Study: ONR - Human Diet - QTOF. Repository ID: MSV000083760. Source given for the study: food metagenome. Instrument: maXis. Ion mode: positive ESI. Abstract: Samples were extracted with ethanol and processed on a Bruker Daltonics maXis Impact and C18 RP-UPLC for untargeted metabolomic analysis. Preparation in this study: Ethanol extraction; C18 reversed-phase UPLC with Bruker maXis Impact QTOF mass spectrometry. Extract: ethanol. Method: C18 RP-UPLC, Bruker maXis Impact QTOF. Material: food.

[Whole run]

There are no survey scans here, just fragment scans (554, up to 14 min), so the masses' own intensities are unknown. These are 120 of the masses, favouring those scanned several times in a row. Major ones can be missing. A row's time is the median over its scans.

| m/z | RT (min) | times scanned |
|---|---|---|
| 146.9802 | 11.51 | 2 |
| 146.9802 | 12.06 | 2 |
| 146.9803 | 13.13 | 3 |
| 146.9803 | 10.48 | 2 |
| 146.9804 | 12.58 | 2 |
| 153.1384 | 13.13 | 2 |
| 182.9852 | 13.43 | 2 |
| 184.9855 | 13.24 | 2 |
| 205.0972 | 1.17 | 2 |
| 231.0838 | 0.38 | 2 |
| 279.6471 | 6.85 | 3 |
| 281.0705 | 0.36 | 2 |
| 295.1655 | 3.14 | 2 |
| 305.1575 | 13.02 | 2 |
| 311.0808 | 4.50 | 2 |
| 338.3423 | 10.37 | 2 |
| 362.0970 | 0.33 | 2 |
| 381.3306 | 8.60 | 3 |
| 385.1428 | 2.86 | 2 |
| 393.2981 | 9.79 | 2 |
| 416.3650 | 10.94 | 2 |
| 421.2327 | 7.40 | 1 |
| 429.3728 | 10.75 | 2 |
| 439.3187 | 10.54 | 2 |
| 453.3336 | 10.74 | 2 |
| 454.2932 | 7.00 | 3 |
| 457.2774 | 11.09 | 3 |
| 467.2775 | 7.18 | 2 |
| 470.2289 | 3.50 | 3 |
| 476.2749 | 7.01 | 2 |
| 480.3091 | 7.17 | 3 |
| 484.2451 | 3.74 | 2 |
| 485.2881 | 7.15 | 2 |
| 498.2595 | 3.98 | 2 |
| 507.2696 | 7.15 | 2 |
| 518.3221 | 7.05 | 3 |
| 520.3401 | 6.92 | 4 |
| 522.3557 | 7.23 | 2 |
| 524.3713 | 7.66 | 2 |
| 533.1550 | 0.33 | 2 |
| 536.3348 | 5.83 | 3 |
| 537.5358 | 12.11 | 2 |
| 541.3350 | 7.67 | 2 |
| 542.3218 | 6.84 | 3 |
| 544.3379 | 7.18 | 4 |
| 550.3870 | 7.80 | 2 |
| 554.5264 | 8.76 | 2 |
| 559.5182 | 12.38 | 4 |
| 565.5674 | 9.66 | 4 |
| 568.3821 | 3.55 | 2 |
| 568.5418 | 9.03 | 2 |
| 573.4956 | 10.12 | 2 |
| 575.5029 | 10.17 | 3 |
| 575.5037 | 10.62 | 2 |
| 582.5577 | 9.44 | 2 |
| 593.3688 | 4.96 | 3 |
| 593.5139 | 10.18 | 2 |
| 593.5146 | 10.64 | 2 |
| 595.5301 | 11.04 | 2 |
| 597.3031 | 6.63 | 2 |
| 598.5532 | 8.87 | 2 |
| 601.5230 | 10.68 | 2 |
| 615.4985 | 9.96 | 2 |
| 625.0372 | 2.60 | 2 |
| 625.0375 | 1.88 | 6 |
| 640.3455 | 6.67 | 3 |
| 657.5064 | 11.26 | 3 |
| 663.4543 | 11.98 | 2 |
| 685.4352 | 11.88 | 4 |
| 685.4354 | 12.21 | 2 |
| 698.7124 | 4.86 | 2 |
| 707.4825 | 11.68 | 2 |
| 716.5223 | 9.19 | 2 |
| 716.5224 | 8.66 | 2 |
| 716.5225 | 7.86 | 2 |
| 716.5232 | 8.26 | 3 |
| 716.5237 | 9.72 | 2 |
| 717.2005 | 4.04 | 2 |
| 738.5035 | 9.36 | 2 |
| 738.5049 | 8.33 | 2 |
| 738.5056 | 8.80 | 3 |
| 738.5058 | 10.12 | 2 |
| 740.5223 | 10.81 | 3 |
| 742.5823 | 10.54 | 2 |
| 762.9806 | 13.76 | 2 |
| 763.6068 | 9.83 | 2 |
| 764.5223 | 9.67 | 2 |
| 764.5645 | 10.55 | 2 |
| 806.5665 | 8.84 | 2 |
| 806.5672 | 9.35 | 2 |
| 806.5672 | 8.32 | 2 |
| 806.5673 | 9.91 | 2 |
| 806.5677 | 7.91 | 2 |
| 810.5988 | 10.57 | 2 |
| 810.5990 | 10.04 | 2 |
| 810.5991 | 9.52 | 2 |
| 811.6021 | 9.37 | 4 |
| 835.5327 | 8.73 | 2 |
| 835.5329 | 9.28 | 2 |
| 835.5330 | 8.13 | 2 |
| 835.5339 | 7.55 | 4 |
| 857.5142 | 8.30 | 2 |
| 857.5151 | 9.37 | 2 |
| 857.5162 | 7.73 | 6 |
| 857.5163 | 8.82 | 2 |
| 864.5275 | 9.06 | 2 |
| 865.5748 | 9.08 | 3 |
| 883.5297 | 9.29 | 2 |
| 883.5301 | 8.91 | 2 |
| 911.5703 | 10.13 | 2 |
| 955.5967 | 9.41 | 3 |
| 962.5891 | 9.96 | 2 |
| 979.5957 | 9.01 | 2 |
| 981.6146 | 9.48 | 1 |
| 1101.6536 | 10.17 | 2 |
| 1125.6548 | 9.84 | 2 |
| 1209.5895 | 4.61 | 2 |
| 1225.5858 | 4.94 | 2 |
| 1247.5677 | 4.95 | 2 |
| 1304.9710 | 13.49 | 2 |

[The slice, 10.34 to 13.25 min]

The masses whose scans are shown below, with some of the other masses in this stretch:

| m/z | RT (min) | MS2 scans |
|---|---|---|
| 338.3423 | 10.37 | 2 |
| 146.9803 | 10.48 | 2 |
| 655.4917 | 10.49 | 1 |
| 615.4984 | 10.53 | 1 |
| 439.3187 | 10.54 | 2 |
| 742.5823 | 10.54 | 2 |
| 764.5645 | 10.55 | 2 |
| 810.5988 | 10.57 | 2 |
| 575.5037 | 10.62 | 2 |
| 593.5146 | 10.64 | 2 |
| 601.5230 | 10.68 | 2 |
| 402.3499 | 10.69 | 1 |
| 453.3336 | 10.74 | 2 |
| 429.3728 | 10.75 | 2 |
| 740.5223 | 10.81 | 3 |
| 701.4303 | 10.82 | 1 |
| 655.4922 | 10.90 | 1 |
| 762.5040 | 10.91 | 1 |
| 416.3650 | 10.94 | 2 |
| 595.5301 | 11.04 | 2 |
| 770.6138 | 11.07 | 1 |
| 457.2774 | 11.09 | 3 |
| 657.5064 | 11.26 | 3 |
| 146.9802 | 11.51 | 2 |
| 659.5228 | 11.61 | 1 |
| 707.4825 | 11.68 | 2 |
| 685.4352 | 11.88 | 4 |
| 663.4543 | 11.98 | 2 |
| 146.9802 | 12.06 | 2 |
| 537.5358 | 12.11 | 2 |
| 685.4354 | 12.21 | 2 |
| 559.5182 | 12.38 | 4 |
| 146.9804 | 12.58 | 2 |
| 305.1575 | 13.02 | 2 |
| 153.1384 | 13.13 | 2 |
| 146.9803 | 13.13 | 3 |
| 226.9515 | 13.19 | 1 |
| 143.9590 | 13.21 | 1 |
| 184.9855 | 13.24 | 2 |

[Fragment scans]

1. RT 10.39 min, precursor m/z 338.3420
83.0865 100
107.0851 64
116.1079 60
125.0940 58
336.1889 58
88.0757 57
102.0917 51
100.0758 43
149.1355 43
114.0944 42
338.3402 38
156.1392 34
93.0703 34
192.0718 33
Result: Ion C22H44NO+, likely [M+H]+ of C22H43NO; structure open. A better scan would help confirm this.
Peaks: 88.0757 C4H10NO+; 93.0703 C7H9+; 100.0758 C5H10NO+; 102.0917 C5H12NO+; 107.0851 C8H11+; 116.1079 C6H14NO+; 156.1392 C9H18NO+; 338.3402 C22H44NO+ precursor

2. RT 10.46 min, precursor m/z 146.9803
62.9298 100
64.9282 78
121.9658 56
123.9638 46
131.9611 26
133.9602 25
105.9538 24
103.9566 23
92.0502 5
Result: Likely inorganic or metal-containing ion.

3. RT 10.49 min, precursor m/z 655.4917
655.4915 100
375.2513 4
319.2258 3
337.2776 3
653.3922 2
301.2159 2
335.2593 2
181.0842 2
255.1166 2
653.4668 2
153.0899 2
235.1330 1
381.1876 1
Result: Ion C39H68NaO6+, likely [M+Na]+ of C39H68O6; structure open. A better scan would help confirm this.
Peaks: 181.0842 C8H14NaO3+; 235.1330 C14H19O3+; 301.2159 C20H29O2+; 319.2258 C20H31O3+; 335.2593 C21H35O3+; 655.4915 C39H68NaO6+ precursor

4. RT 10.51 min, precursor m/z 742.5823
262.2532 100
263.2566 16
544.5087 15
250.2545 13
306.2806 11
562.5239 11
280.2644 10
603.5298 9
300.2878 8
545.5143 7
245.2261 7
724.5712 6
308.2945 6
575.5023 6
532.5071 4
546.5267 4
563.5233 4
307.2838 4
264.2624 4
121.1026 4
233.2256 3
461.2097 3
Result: Ion C42H80NO9+, likely [M+H]+ of C42H79NO9; structure open. Class: Sphingolipids.
Peaks: 245.2261 C18H29+; 262.2532 C18H32N+; 280.2644 C18H34NO+; 308.2945 C20H38NO+; 532.5071 C35H66NO2+; 544.5087 C36H66NO2+; 575.5023 C37H67O4+; 724.5712 C42H78NO8+ (loss of H2O)

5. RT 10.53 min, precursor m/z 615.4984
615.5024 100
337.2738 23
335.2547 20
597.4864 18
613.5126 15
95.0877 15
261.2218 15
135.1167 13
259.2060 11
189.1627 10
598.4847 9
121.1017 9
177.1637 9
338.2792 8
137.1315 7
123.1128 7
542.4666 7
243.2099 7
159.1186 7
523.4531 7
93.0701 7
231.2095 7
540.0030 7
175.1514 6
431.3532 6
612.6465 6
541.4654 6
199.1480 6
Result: Mass differences fit H2O to 597.4864. Fragments with one fitting formula: 135.1167 C10H15+, 121.1017 C9H13+, 93.0701 C7H9+. Formula: undetermined. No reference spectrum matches.

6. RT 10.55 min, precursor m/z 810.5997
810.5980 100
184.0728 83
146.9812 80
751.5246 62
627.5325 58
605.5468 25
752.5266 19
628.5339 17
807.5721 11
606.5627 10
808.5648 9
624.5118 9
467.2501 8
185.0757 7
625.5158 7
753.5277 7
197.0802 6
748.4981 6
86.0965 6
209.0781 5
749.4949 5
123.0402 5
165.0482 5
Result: [M+H]+ of PC 38:4, C46H84NO8P. A better scan would help confirm this.
Peaks: 86.0965 C5H12N+; 184.0728 C5H15NO4P+; 197.0802 C10H13O4+; 606.5627 C42H72NO+; 624.5118 C37H71NO4P+; 625.5158 C34H74O7P+; 627.5325 C41H71O4+; 751.5246 C43H76O8P+ (loss of C3H9N); 810.5980 C46H85NO8P+ precursor

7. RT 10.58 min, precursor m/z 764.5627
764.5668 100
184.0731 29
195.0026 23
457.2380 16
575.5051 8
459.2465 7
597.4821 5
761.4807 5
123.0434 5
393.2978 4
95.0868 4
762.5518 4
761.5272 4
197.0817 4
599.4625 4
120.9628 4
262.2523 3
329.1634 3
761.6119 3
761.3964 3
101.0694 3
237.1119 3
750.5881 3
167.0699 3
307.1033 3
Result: Comes out with scan 4, and together they fit one molecule, C42H79NO9, as [M+H]+ there and [M+Na]+ here. Without that clue: Lipid: PC O-36:6 (C44H78NO7P, [M+H]+). Only the total of carbons and double bonds is known.
Peaks: 123.0434 C7H7O2+; 167.0699 C9H11O3+; 184.0731 C5H15NO4P+; 197.0817 C10H13O4+; 237.1119 C13H17O4+; 262.2523 C18H32N+; 329.1634 C19H23NO4+•; 764.5668 C44H79NO7P+ precursor

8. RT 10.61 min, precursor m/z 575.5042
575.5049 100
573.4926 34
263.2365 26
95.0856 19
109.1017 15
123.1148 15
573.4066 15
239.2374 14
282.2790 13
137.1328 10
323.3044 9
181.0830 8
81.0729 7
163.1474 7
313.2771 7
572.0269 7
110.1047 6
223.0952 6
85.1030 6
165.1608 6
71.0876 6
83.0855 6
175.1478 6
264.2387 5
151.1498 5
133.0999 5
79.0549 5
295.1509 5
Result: Best ion formula, uncertain: C37H67O4+.

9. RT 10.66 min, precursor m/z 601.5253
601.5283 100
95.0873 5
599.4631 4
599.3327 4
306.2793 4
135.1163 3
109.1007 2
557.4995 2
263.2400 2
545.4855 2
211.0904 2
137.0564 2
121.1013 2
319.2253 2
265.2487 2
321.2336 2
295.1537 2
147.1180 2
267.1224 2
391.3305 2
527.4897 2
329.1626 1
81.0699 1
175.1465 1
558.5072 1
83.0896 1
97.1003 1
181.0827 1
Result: Likely inorganic or metal-containing ion. A better scan would help confirm this.

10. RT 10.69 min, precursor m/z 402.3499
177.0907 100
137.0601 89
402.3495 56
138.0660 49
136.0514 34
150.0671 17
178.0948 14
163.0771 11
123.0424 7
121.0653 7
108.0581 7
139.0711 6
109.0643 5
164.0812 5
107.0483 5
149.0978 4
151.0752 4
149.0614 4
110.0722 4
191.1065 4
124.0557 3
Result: Fragments with one fitting formula: 138.0660 C6H8N3O+, 137.0601 C8H9O2+, 121.0653 C8H9O+. Formula: undetermined. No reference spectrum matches.

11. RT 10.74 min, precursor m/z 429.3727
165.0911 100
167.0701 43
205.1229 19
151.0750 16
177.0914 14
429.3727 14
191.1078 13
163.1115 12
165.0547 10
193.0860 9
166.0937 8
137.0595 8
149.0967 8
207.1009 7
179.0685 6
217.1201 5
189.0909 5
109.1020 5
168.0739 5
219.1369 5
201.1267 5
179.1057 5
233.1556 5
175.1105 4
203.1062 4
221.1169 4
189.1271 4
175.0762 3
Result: Best ion formula, uncertain: C29H49O2+.
Peaks: 109.1020 C8H13+; 137.0595 C8H9O2+; 149.0967 C10H13O+; 151.0750 C9H11O2+; 163.1115 C11H15O+; 165.0911 C10H13O2+; 177.0914 C11H13O2+; 179.1057 C11H15O2+; 189.0909 C12H13O2+; 201.1267 C14H17O+; 205.1229 C13H17O2+; 219.1369 C14H19O2+; 429.3727 C29H49O2+ precursor

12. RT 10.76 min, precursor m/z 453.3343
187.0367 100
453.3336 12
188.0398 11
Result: Best ion formula, uncertain: C28H46NaO3+.
Chance of each structure for C28H46O3 [M+Na]+: Cc1c(O)cc2c(c1C=O)OC(C)(CCCC(C)CCCC(C)CCCC(C)C)CC2, p=11%; Cc1cc(O)c(C=O)c2c1OC(C)(CCCC(C)CCCC(C)CCCC(C)C)CC2, p=10%; CC(=O)c1c(O)ccc2c1OC(C)(CCCC(C)CCCC(C)CCCC(C)C)CC2, p=6%; CC(=O)c1cc2c(cc1O)OC(C)(CCCC(C)CCCC(C)CCCC(C)C)CC2, p=4%; other, p=69%
Peaks: 187.0367 C9H8NaO3+; 453.3336 C28H46NaO3+ precursor

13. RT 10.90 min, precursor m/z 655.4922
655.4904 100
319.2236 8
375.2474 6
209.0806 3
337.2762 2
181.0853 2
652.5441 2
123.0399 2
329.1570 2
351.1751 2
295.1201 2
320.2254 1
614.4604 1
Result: Best ion formula, uncertain: C39H68NaO6+. A better scan would help confirm this.

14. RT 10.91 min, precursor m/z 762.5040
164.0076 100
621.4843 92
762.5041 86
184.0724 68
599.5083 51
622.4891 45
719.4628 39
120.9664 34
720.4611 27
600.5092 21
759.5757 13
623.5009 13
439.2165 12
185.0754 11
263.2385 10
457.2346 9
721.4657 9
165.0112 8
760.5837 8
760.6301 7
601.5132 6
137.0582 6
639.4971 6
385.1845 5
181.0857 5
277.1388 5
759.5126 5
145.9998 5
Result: The ion is C41H74NNaO8P+. Class: Glycerophospholipids.
Peaks: 137.0582 C6H10NaO2+; 145.9998 C4H5NO3P+; 164.0076 C2H8NNaO4P+; 181.0857 C10H13O3+; 457.2346 C23H38O7P+; 621.4843 C39H66NaO4+; 719.4628 C39H69NaO8P+ (loss of C2H5N); 762.5041 C41H74NNaO8P+ precursor

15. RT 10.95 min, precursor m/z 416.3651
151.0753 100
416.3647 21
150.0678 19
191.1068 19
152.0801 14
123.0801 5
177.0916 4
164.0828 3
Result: Ranked ion formulas (unconfirmed): C24H51NO2P+, score 0.12. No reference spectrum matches.

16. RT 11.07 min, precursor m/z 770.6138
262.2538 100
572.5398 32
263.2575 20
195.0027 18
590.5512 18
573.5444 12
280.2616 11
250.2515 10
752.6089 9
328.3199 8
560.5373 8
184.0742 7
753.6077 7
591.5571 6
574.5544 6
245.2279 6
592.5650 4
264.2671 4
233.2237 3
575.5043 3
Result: [M+H]+ of HexCer 38:2;O3, C44H83NO9.
Peaks: 262.2538 C18H32N+; 328.3199 C20H42NO2+; 572.5398 C38H70NO2+; 574.5544 C38H72NO2+; 590.5512 C38H72NO3+

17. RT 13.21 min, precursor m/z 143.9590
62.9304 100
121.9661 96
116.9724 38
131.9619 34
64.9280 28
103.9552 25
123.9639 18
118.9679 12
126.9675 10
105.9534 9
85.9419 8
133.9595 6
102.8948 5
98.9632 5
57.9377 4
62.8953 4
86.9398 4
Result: Likely inorganic or metal-containing ion.

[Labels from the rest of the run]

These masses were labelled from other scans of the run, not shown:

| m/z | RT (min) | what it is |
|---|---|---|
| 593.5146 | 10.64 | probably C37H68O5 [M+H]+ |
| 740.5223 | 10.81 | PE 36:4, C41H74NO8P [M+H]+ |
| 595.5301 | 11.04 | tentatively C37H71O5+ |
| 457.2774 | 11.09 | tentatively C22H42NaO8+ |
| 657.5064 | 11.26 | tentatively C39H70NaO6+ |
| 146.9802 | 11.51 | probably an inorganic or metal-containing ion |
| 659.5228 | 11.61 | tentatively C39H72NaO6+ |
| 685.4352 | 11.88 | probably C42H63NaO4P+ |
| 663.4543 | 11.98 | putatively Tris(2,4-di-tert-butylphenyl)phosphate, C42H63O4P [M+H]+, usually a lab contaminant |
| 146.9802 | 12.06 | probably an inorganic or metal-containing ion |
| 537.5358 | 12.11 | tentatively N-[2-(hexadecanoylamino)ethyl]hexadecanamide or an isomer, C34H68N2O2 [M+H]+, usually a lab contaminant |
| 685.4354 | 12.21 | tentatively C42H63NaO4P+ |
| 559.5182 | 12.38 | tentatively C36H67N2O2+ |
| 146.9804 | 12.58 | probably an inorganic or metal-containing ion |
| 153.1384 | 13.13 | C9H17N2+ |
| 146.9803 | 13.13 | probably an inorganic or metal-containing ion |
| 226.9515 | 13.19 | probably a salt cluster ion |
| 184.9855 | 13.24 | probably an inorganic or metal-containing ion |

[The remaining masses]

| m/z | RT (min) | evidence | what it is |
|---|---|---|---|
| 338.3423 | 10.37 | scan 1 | probably C22H43NO [M+H]+ |
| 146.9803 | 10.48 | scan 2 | probably an inorganic or metal-containing ion |
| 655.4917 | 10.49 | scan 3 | probably C39H68O6 [M+Na]+ |
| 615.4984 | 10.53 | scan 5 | unknown |
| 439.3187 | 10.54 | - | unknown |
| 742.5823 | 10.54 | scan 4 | probably C42H79NO9 [M+H]+ |
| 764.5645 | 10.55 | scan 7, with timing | PC O-36:6, C44H78NO7P [M+H]+, though it may just be [M+Na]+ of the molecule that gives 742.5823 (C42H79NO9) |
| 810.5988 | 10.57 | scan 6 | likely PC 38:4, C46H84NO8P [M+H]+ |
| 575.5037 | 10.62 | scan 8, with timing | probably [M+H-H2O]+ of the molecule that gives 593.5146 (C37H68O5) |
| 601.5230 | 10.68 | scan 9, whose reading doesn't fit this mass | unknown |
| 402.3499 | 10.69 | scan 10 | unknown |
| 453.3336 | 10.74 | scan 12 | tentatively C28H46NaO3+ |
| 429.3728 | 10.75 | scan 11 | tentatively C29H49O2+ |
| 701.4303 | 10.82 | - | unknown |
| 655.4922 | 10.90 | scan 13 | tentatively C39H68NaO6+ |
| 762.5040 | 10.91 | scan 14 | C41H74NNaO8P+ |
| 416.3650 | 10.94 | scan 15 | unknown |
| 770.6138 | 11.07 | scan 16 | HexCer 38:2;O3, C44H83NO9 [M+H]+ |
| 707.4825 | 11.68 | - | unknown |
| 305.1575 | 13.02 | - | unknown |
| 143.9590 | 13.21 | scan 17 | probably an inorganic or metal-containing ion |

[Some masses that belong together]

- At 10.64 min, 2 masses probably come from one molecule, C37H68O5: 593.5146 [M+H]+ and 575.5037 [M+H-H2O]+.